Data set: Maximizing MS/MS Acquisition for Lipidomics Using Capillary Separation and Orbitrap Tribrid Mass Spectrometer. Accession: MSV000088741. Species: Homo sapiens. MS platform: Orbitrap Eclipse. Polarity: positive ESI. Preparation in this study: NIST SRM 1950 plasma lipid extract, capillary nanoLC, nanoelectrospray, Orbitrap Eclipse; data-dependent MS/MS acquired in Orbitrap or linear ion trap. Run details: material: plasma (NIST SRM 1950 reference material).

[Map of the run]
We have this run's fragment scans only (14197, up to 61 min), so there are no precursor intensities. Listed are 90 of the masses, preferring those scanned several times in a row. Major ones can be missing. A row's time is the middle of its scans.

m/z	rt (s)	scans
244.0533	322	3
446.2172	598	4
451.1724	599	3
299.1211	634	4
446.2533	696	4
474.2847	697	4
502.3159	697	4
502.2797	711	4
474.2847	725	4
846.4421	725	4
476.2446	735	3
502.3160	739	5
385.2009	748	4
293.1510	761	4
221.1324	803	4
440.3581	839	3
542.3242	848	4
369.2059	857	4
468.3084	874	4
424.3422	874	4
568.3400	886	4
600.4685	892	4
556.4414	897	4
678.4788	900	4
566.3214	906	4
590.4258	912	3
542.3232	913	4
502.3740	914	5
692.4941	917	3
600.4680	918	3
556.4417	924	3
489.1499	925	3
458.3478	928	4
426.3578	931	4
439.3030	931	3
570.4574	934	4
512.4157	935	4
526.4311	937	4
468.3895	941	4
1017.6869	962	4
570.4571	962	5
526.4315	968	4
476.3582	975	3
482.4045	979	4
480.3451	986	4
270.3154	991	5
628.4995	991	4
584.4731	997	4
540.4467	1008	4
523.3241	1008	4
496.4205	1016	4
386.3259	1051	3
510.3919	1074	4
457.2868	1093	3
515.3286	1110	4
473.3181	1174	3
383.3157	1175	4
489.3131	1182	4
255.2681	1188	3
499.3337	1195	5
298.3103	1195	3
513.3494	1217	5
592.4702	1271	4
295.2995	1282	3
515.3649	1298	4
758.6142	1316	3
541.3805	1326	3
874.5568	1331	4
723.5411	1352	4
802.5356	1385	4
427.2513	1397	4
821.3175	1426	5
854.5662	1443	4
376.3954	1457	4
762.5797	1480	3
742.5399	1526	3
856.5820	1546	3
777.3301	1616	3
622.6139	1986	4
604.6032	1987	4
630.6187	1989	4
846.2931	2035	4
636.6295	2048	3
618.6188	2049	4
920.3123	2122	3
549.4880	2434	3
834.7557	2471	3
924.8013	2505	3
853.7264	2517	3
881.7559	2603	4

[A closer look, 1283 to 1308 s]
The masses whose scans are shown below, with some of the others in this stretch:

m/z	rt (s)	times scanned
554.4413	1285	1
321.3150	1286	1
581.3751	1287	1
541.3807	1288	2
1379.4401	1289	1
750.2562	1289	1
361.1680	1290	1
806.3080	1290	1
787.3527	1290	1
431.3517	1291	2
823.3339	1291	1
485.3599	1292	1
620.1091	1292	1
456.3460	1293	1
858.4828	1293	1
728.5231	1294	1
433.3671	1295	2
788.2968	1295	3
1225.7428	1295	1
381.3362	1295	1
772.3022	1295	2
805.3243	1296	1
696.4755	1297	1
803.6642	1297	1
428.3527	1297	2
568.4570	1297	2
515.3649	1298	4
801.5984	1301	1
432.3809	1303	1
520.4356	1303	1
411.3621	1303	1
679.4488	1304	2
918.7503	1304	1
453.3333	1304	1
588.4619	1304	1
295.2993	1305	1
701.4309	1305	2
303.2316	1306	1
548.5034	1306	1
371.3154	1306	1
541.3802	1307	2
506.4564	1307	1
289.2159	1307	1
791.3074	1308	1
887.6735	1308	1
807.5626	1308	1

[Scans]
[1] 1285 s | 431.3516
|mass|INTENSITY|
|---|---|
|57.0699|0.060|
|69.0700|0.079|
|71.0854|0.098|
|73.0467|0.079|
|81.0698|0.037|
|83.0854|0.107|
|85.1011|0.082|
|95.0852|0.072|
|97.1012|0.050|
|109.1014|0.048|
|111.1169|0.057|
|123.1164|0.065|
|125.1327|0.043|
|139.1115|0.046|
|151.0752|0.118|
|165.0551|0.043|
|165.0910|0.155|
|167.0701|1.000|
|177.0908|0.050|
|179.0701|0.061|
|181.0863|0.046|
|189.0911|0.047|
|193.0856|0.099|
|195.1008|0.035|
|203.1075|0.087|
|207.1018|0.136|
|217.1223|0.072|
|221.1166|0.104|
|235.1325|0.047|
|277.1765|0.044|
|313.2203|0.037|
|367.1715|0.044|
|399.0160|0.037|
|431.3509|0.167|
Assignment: Likely formula C28H46O3 ([M+H]+, ion C28H47O3+).
Candidates for C28H46O3 [M+H]+, with the chance of each: 0.25 CC(=CCC1=C(O)C(C)=C(C)C(=O)C1=O)CCCC(C)CCCC(C)CCCC(C)C; 0.19 CC1=C(C)C2=C(CCC(C)(CCCC(C)CCCC(C)CCCC(C)C)O2)C(=O)C1=O; 0.03 2-hexadecyl-2,7,8-trimethyl-3,4-dihydrochromene-5,6-dione, CCCCCCCCCCCCCCCCC1(C)CCC2=C(O1)C(C)=C(C)C(=O)C2=O; 0.53 not listed
Peak formulas, by exact mass: 57.0699 = C4H9+; 69.0700 = C5H9+; 71.0854 = C5H11+; 83.0854 = C6H11+; 85.1011 = C6H13+; 95.0852 = C7H11+; 97.1012 = C7H13+; 109.1014 = C8H13+; 111.1169 = C8H15+; 123.1164 = C9H15+; 125.1327 = C9H17+; 139.1115 = C9H15O+; 151.0752 = C9H11O2+; 165.0551 = C9H9O3+; 165.0910 = C10H13O2+; 167.0701 = C9H11O3+; 177.0908 = C11H13O2+; 179.0701 = C10H11O3+; 181.0863 = C10H13O3+; 189.0911 = C12H13O2+; 193.0856 = C11H13O3+; 207.1018 = C12H15O3+; 217.1223 = C14H17O2+; 221.1166 = C13H17O3+; 235.1325 = C14H19O3+ (C14H28 lost); 431.3509 = C28H47O3+ precursor

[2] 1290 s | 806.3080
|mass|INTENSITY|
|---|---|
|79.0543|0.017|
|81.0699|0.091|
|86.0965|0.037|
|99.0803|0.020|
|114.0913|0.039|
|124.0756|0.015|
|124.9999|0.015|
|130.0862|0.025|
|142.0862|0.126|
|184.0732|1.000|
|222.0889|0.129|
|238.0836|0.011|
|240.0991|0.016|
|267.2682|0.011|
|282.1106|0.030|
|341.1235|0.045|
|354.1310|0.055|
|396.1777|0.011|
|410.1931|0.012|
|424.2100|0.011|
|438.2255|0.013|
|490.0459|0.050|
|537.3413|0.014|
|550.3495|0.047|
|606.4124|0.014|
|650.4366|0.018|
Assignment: Small ions: 142.0862 C7H12NO2+, 81.0699 C6H9+.

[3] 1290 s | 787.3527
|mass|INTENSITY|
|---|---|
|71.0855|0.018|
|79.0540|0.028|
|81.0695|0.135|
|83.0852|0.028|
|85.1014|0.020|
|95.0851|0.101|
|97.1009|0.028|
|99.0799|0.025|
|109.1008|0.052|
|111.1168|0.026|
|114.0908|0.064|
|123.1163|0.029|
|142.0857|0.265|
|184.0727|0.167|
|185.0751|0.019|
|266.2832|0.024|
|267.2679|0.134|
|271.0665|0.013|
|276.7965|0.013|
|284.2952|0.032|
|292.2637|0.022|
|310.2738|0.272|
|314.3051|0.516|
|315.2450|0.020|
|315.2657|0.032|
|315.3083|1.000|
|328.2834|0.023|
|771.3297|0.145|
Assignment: Small ions: 142.0857 C7H12NO2+, 114.0908 C6H12NO+, 109.1008 C8H13+, 95.0851 C7H11+, 81.0695 C6H9+.

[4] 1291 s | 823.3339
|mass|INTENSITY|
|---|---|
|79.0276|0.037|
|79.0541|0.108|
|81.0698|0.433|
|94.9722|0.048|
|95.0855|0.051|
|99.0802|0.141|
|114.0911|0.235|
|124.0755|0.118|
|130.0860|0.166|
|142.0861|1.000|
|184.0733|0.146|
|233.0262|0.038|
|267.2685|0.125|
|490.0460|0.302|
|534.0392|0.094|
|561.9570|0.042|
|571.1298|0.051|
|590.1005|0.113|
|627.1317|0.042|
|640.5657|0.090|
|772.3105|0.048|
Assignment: Small ions: 142.0861 C7H12NO2+, 130.0860 C6H12NO2+, 124.0755 C7H10NO+, 114.0911 C6H12NO+, 99.0802 C6H11O+, 95.0855 C7H11+, 81.0698 C6H9+, 79.0541 C6H7+.

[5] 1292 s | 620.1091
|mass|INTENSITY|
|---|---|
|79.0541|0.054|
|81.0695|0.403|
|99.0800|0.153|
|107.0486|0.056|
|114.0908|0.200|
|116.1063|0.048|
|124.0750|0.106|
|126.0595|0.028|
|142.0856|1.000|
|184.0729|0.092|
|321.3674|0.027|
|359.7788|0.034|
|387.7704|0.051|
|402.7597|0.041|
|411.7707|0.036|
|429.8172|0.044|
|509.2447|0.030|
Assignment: Formula candidates: C23H26NO19+ 0.86. Under C23H26NO19+: assigned ions: 142.0856 C7H12NO2+, 124.0750 C7H10NO+, 116.1063 C6H14NO+, 114.0908 C6H12NO+, 107.0486 C7H7O+, 99.0800 C6H11O+, 81.0695 C6H9+, 79.0541 C6H7+.

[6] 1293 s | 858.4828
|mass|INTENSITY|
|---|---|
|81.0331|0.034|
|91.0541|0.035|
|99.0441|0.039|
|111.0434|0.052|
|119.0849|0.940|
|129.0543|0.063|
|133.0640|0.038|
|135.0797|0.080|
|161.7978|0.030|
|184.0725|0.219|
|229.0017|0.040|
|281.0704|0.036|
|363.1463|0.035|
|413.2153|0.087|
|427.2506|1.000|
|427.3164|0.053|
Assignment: Small ions: 135.0797 C9H11O+, 129.0543 C6H9O3+, 119.0849 C9H11+, 111.0434 C6H7O2+.

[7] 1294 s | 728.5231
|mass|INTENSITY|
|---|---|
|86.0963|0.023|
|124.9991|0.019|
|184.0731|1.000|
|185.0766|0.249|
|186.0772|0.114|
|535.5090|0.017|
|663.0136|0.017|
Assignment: Level 3: PC 32:3 | C40H74NO8P | [M+H]+.
Peak formulas, by exact mass: 184.0731 = C5H15NO4P+

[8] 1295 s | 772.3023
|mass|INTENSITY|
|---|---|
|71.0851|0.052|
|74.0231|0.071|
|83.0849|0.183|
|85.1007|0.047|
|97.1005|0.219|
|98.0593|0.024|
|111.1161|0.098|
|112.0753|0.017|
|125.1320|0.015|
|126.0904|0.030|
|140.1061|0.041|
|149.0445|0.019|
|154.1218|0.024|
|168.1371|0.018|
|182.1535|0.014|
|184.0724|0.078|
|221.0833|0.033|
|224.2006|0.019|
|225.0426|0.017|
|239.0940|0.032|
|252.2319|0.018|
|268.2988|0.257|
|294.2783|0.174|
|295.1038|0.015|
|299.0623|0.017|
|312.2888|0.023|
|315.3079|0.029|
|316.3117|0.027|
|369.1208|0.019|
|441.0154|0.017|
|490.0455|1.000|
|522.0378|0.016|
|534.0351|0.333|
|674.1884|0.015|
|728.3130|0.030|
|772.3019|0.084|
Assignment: Small ions: 111.1161 C8H15+, 97.1005 C7H13+, 83.0849 C6H11+, 74.0231 C2H4NO2+, 71.0851 C5H11+.

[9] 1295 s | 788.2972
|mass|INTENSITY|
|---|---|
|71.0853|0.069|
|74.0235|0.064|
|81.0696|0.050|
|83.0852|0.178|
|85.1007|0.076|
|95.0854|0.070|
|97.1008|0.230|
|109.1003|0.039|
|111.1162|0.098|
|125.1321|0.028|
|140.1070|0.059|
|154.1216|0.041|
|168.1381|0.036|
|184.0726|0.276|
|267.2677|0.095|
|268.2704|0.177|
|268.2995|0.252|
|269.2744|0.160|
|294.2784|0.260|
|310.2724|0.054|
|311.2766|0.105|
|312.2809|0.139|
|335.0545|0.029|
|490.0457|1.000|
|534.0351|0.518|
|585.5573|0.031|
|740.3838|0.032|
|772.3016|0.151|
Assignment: Small ions: 140.1070 C8H14NO+, 111.1162 C8H15+, 97.1008 C7H13+, 95.0854 C7H11+, 85.1007 C6H13+, 83.0852 C6H11+, 74.0235 C2H4NO2+, 71.0853 C5H11+.

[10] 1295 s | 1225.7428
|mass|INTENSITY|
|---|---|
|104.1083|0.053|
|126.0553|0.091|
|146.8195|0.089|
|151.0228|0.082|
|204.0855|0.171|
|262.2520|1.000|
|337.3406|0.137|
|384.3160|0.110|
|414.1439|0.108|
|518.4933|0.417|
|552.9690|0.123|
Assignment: The ion is C60H109N2O23+.
Peak formulas, by exact mass: 126.0553 = C6H8NO2+; 151.0228 = C4H7O6+; 204.0855 = C8H14NO5+; 262.2520 = C18H32N+; 414.1439 = C26H22O5+•; 518.4933 = C34H64NO2+

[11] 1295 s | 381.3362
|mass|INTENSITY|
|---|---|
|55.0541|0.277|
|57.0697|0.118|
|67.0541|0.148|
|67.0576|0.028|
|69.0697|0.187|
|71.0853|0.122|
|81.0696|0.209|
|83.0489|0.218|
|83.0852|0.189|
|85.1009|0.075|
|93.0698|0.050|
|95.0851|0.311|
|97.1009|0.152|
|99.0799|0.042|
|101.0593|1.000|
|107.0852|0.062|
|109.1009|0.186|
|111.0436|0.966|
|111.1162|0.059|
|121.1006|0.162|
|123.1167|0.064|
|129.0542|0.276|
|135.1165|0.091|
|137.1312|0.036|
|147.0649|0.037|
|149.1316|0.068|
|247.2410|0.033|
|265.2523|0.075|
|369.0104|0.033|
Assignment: Tentative composition C24H45O3+.
Peak formulas, by exact mass: 55.0541 = C4H7+; 57.0697 = C4H9+; 67.0541 = C5H7+; 69.0697 = C5H9+; 71.0853 = C5H11+; 81.0696 = C6H9+; 83.0489 = C5H7O+; 83.0852 = C6H11+; 85.1009 = C6H13+; 93.0698 = C7H9+; 95.0851 = C7H11+; 97.1009 = C7H13+; 99.0799 = C6H11O+; 101.0593 = C5H9O2+; 107.0852 = C8H11+; 109.1009 = C8H13+; 111.0436 = C6H7O2+; 111.1162 = C8H15+; 121.1006 = C9H13+; 123.1167 = C9H15+; 129.0542 = C6H9O3+; 135.1165 = C10H15+; 149.1316 = C11H17+; 265.2523 = C18H33O+ (C6H12O2 lost)

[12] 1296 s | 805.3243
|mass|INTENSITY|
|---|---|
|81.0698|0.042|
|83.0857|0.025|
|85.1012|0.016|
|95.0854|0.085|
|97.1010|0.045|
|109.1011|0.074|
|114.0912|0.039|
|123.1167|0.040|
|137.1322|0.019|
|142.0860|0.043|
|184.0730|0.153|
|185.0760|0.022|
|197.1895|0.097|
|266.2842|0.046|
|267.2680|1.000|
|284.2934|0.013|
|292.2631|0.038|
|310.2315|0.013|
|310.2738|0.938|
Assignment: Small ions: 109.1011 C8H13+, 95.0854 C7H11+.

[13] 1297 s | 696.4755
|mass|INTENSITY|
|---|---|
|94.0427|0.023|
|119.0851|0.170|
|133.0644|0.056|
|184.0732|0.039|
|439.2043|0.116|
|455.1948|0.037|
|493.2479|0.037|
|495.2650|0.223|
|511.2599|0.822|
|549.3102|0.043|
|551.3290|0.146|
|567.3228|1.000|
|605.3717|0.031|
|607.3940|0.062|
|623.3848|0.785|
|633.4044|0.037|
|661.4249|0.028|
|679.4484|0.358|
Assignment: Tentative composition C42H67NO5P+. This ion alone may not settle the call.
Peak formulas, by exact mass: 119.0851 = C9H11+; 133.0644 = C9H9O+; 495.2650 = C30H40O4P+; 511.2599 = C30H40O5P+ (C12H27N lost); 551.3290 = C34H48O4P+ (C8H19NO lost); 567.3228 = C34H48O5P+ (C8H19N lost); 623.3848 = C38H56O5P+ (C4H11N lost); 679.4484 = C42H64O5P+ (NH3 lost)

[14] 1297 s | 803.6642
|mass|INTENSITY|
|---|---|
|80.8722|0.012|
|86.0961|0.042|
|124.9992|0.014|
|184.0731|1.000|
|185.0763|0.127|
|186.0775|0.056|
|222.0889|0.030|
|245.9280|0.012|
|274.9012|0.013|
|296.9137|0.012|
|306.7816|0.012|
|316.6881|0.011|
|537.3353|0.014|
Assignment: Tentative composition C45H92N2O7P+.
Peak formulas, by exact mass: 86.0961 = C5H12N+; 184.0731 = C5H15NO4P+

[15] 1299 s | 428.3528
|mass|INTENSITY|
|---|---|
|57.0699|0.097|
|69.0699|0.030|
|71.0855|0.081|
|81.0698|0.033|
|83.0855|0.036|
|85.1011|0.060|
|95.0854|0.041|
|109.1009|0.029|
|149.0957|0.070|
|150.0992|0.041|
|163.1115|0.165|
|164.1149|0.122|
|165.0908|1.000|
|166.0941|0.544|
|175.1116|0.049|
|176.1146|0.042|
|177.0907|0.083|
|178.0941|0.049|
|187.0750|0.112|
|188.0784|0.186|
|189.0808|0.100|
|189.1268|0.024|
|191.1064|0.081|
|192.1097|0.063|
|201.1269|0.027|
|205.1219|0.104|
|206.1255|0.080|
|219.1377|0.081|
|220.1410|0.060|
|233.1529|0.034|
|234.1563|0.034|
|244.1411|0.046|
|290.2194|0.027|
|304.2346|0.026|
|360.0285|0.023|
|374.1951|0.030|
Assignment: Likely formula C28H42O2 ([M+NH4]+, ion C28H46NO2+). This scan alone may not settle the call.
Candidates for C28H42O2 [M+NH4]+, with the chance of each: 0.19 2,6-ditert-butyl-4-(3,5-ditert-butyl-4-hydroxyphenyl)phenol, CC(C)(C)c1cc(-c2cc(C(C)(C)C)c(O)c(C(C)(C)C)c2)cc(C(C)(C)C)c1O; 0.09 2,4-ditert-butyl-6-(3,5-ditert-butyl-2-hydroxyphenyl)phenol, CC(C)(C)c1cc(-c2cc(C(C)(C)C)cc(C(C)(C)C)c2O)c(O)c(C(C)(C)C)c1; 0.06 2,4-ditert-butyl-1-(2,4-ditert-butylphenyl)peroxybenzene, CC(C)(C)c1ccc(OOc2ccc(C(C)(C)C)cc2C(C)(C)C)c(C(C)(C)C)c1; 0.03 CC(C)(C)Oc1cc(-c2cc(OC(C)(C)C)cc(C(C)(C)C)c2)cc(C(C)(C)C)c1; 0.63 not listed
Peak formulas, by exact mass: 57.0699 = C4H9+; 71.0855 = C5H11+; 85.1011 = C6H13+; 95.0854 = C7H11+; 149.0957 = C10H13O+; 163.1115 = C11H15O+; 165.0908 = C10H13O2+; 175.1116 = C12H15O+; 177.0907 = C11H13O2+; 187.0750 = C12H11O2+; 191.1064 = C12H15O2+; 205.1219 = C13H17O2+; 219.1377 = C14H19O2+

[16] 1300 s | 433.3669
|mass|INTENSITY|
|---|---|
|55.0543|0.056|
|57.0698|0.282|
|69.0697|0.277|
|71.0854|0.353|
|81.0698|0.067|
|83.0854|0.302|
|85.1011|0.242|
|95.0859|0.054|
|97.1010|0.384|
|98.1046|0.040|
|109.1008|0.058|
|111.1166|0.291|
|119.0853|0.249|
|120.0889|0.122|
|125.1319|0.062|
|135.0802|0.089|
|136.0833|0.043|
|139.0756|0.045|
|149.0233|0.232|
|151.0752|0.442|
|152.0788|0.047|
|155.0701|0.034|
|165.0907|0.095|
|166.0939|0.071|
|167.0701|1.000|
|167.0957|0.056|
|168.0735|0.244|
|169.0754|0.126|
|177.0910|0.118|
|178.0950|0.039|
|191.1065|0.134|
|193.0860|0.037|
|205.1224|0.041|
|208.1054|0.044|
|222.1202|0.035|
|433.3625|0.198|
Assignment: Tentative composition C28H49O3+. This ion alone may not settle the call.
Peak formulas, by exact mass: 55.0543 = C4H7+; 57.0698 = C4H9+; 69.0697 = C5H9+; 71.0854 = C5H11+; 81.0698 = C6H9+; 83.0854 = C6H11+; 85.1011 = C6H13+; 95.0859 = C7H11+; 97.1010 = C7H13+; 109.1008 = C8H13+; 111.1166 = C8H15+; 119.0853 = C9H11+; 125.1319 = C9H17+; 135.0802 = C9H11O+; 139.0756 = C8H11O2+; 151.0752 = C9H11O2+; 165.0907 = C10H13O2+; 167.0701 = C9H11O3+; 177.0910 = C11H13O2+; 191.1065 = C12H15O2+; 205.1224 = C13H17O2+; 433.3625 = C28H49O3+ precursor

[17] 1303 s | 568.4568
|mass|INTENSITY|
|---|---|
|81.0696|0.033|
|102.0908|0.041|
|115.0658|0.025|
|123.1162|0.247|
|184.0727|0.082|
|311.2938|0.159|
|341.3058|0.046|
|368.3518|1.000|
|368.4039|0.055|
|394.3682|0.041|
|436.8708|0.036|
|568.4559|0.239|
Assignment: The ion is C33H62NO6+. Likely class: Fatty Acyls.
Peak formulas, by exact mass: 102.0908 = C5H12NO+; 123.1162 = C9H15+; 311.2938 = C20H39O2+; 368.3518 = C23H46NO2+; 394.3682 = C25H48NO2+ (C8H14O4 lost); 568.4559 = C33H62NO6+ precursor

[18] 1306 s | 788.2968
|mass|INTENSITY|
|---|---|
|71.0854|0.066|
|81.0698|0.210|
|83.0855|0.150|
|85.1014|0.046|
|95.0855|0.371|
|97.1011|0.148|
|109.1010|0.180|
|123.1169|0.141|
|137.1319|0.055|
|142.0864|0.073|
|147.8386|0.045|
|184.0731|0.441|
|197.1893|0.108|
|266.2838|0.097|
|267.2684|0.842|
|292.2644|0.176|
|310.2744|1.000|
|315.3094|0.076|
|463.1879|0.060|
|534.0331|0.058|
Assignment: Small ions: 142.0864 C7H12NO2+, 137.1319 C10H17+, 123.1169 C9H15+, 109.1010 C8H13+, 97.1011 C7H13+, 95.0855 C7H11+, 83.0855 C6H11+, 81.0698 C6H9+, 71.0854 C5H11+.

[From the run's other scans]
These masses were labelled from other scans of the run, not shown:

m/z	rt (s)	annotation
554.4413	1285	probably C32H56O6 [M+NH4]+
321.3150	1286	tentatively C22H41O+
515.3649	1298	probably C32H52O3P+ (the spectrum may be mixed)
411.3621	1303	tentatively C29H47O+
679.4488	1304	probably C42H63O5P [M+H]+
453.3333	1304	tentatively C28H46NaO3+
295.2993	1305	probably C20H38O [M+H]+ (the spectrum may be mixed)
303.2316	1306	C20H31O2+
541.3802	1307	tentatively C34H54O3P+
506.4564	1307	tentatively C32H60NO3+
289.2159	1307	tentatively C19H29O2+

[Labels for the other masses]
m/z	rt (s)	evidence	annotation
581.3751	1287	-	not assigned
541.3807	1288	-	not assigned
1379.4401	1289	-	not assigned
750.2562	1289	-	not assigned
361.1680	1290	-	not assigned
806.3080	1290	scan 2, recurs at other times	not assigned (perhaps background, or a peak's tail)
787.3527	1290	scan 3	not assigned
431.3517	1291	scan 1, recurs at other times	probably C28H46O3 [M+H]+ (perhaps background, or a peak's tail)
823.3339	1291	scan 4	not assigned
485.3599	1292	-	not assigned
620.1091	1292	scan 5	not assigned
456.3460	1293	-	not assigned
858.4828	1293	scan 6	not assigned
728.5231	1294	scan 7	PC 32:3, C40H74NO8P [M+H]+
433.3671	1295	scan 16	tentatively C28H49O3+
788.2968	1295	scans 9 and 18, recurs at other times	not assigned (perhaps background, or a peak's tail)
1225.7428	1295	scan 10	C60H109N2O23+
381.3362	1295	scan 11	tentatively C24H45O3+
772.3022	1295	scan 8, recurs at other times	not assigned (perhaps background, or a peak's tail)
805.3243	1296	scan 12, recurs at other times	not assigned (perhaps background, or a peak's tail)
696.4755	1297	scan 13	tentatively C42H67NO5P+
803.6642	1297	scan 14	tentatively C45H92N2O7P+
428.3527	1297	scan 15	probably C28H42O2 [M+NH4]+
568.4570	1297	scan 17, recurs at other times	C33H62NO6+ (perhaps background, or a peak's tail)
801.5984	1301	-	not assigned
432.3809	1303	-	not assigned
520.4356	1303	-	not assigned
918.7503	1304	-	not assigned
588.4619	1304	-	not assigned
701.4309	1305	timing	probably [M+Na]+ of the molecule that gives 679.4488 (C42H63O5P)
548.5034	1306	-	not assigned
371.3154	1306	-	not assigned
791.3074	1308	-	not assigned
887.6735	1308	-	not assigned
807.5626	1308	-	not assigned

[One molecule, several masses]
- At 1304 s, 2 masses probably come from one molecule, C42H63O5P: 679.4488 [M+H]+ and 701.4309 [M+Na]+.